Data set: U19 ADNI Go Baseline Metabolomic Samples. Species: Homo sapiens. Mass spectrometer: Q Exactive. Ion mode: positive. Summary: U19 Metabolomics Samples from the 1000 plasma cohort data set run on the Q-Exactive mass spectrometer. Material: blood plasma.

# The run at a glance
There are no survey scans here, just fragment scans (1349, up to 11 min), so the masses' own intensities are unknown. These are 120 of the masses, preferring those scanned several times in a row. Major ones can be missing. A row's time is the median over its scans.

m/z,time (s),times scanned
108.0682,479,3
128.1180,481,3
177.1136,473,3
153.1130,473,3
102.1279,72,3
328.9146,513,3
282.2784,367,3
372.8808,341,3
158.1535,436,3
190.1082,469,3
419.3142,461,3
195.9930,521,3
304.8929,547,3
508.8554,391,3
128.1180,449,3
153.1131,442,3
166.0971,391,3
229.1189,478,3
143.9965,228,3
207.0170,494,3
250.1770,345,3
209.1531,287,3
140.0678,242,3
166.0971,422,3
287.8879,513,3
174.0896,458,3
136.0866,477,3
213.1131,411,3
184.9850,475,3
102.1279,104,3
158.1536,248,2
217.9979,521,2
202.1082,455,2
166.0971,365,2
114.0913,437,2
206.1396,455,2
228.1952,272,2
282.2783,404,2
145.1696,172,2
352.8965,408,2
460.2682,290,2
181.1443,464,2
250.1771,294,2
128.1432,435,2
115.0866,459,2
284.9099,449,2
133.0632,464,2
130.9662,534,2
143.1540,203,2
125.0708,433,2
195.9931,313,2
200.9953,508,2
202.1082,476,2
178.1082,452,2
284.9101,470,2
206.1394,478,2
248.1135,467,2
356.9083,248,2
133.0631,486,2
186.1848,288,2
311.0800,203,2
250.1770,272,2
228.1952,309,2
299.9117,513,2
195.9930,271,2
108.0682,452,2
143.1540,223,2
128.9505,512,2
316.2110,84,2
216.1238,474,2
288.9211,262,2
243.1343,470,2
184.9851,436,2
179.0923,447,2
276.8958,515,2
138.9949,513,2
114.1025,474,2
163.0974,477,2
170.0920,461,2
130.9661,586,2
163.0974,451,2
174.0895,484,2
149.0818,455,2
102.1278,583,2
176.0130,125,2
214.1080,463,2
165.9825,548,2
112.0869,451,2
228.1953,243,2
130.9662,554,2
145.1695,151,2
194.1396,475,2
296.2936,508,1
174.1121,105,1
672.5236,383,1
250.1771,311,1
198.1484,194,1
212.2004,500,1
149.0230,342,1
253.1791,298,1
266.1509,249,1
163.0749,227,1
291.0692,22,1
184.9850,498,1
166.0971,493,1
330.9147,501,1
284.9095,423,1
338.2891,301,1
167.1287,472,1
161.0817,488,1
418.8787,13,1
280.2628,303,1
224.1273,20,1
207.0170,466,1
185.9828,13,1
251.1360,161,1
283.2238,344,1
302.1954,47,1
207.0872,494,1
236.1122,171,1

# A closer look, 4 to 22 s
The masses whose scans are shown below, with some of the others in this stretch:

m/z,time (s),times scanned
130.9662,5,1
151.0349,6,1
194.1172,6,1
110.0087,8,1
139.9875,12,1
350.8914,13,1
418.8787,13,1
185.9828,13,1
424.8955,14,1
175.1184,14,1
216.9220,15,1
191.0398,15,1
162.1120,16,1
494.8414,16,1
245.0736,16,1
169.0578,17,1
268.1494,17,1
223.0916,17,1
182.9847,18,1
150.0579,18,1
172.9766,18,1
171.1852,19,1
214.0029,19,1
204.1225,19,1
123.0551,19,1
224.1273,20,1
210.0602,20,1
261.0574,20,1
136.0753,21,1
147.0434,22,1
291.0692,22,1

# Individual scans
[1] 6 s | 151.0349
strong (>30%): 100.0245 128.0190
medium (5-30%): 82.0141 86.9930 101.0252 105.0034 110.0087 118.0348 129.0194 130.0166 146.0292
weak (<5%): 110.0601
Reads as magnesium adduct ion (MgC5H7N2O2+). (p = 0.79)

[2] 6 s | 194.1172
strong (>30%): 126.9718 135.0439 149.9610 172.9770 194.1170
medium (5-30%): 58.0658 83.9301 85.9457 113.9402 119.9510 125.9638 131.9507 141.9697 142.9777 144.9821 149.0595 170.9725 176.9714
Tentative composition C11H16NO2+. A better scan would help confirm this. Some main peaks are unassigned, so the spectrum may be mixed.

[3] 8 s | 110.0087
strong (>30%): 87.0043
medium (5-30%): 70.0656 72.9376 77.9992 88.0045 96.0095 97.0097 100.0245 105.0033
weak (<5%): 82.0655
Reads as magnesium adduct ion (MgC3H4NO2+). (p = 0.94)

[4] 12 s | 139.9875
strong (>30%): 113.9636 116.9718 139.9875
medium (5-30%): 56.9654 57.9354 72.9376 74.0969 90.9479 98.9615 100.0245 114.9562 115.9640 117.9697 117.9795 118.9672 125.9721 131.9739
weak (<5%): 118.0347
Likely inorganic or metal-containing ion. (p = 0.80)

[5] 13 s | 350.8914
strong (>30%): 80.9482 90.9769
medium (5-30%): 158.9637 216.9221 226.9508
Likely inorganic or metal-containing ion. (p = 0.80)

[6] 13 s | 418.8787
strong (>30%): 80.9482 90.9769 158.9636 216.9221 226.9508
Likely inorganic or metal-containing ion. (p = 0.80)

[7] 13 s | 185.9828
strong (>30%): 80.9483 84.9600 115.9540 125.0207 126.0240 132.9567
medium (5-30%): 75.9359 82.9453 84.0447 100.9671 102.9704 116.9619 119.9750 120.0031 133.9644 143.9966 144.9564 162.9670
Likely inorganic or metal-containing ion. (p = 0.80)

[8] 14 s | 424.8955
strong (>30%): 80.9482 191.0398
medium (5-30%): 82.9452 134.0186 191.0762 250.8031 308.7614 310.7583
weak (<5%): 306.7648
Likely inorganic or metal-containing ion. A better scan would help confirm this. (p = 0.78)

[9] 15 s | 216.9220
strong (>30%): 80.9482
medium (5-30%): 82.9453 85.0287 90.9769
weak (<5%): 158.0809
Reads as salt cluster ion (C2H2O4ClNa4+). (p = 0.97)

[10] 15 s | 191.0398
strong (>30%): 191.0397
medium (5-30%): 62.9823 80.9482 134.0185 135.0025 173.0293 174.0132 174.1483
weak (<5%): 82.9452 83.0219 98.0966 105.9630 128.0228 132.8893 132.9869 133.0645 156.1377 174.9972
Precursor loses NH3 to 174.0132, H2O to 173.0293.

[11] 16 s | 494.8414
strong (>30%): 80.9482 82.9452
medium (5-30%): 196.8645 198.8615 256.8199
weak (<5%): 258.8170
Likely inorganic or metal-containing ion. (p = 0.80)

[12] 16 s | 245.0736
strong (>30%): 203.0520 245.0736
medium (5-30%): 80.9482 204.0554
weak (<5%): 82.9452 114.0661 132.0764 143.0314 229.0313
[M+Na]+ of C7H14N2O6; best candidate, uncertain: NC(=O)NC1OC(CO)C(O)C(O)C1O. (p = 0.51). Likely class: Organooxygen compounds. This ion alone may not settle the call.
Peak assignments:
  245.0736 precursor
  203.0520 C6H12NaO6+
  143.0314 C4H8NaO4+

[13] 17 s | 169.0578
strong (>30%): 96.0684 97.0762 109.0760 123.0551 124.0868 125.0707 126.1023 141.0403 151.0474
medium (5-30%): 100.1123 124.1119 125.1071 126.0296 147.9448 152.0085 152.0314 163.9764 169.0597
The ion is C5H10N2NaO3+.

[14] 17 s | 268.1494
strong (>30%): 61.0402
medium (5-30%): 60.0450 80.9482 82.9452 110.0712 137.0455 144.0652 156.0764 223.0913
Precursor loses C2H7N to 223.0913. Low-mass fragments fit 137.0455 C5H5N4O+, 110.0712 C5H8N3+.

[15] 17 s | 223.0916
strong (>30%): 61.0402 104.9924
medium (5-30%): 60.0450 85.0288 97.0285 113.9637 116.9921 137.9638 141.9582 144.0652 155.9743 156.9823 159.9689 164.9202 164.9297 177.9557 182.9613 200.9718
Appears at about the same time as scan 12, and the two masses fit one molecule, C7H14N2O6, as [M+Na]+ there and [M+H]+ here. [M+H]+ of C7H14N2O6; best candidate, uncertain: NC(=O)NC1OC(CO)C(O)C(O)C1O. (p = 0.56). Likely class: Organooxygen compounds.
Peak assignments:
  144.0652 C6H10NO3+
  116.9921 C2HN2O4+
  97.0285 C5H5O2+
  85.0288 C4H5O2+
  60.0450 C2H6NO+
Possible structures for C7H14N2O6 [M+H]+ (probability):
  NC(=O)NC1OC(CO)C(O)C(O)C1O (0.56)
  other (0.44)

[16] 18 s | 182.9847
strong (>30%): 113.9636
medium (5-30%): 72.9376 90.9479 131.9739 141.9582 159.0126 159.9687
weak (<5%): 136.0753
Likely inorganic or metal-containing ion. (p = 0.80)

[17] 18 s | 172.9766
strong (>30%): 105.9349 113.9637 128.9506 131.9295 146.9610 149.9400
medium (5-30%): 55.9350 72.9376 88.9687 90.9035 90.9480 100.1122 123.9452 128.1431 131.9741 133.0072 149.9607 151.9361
Likely inorganic or metal-containing ion. (p = 0.80)

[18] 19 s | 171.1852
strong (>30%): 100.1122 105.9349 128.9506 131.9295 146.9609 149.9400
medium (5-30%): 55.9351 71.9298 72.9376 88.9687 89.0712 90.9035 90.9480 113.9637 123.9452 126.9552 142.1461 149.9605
Likely inorganic or metal-containing ion. (p = 0.80)

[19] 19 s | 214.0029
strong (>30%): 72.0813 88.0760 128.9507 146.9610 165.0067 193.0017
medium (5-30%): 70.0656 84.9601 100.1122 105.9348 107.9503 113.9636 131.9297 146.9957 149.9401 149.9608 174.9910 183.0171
Reads as iron adduct ion (FeC6H10N2O3+). (p = 0.84)

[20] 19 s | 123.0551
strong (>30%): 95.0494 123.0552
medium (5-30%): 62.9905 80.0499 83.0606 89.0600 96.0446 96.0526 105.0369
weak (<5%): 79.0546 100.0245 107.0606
The ion is C6H7N2O+.

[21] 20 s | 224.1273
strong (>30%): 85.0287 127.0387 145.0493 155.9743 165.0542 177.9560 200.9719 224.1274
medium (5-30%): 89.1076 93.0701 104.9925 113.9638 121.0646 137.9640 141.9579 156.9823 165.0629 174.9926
Precursor loses C3H9N to 165.0542. Low-mass fragments fit 127.0387 C6H7O3+, 121.0646 C8H9O+, 93.0701 C7H9+, 89.1076 C4H13N2+, 85.0287 C4H5O2+.

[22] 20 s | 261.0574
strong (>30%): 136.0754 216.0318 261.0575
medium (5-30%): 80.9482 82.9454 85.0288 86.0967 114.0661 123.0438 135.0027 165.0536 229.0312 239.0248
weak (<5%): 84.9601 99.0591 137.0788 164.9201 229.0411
Precursor loses CH4O to 229.0312. Low-mass fragments fit 123.0438 C7H7O2+, 114.0661 C4H8N3O+.

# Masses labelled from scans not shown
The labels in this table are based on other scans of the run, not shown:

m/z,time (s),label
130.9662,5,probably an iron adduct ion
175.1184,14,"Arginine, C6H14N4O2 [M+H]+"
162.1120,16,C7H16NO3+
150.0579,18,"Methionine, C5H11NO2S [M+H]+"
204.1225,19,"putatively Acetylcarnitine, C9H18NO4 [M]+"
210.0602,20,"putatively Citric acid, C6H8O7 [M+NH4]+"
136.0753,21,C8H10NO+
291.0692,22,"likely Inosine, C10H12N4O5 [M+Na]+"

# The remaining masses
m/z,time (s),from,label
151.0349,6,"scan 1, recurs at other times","probably a magnesium adduct ion (perhaps background, or a peak's tail)"
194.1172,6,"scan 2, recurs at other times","tentatively C11H16NO2+ (the spectrum may be mixed) (perhaps background, or a peak's tail)"
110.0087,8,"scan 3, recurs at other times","probably a magnesium adduct ion (perhaps background, or a peak's tail)"
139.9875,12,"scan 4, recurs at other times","probably an inorganic or metal-containing ion (perhaps background, or a peak's tail)"
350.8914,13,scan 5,probably an inorganic or metal-containing ion
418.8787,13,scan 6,probably an inorganic or metal-containing ion
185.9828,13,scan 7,probably an inorganic or metal-containing ion
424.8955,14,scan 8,probably an inorganic or metal-containing ion
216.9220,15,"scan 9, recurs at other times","probably a salt cluster ion (perhaps background, or a peak's tail)"
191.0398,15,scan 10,no label
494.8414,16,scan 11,probably an inorganic or metal-containing ion
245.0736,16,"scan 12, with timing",probably [M+Na]+ of the molecule that gives 223.0916 (tentatively NC(=O)NC1OC(CO)C(O)C(O)C1O)
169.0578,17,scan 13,probably C5H10N2NaO3+
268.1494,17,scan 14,no label
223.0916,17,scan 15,"tentatively NC(=O)NC1OC(CO)C(O)C(O)C1O, C7H14N2O6 [M+H]+"
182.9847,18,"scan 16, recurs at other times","probably an inorganic or metal-containing ion (perhaps background, or a peak's tail)"
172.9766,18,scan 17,probably an inorganic or metal-containing ion
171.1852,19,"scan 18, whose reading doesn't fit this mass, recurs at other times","no label (perhaps background, or a peak's tail)"
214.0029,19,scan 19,probably an iron adduct ion
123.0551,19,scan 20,probably C6H7N2O+
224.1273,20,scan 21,no label
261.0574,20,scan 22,no label
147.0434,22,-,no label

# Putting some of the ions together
- At 17 s, 2 masses probably come from one molecule, tentatively NC(=O)NC1OC(CO)C(O)C(O)C1O (C7H14N2O6): 223.0916 [M+H]+ and 245.0736 [M+Na]+.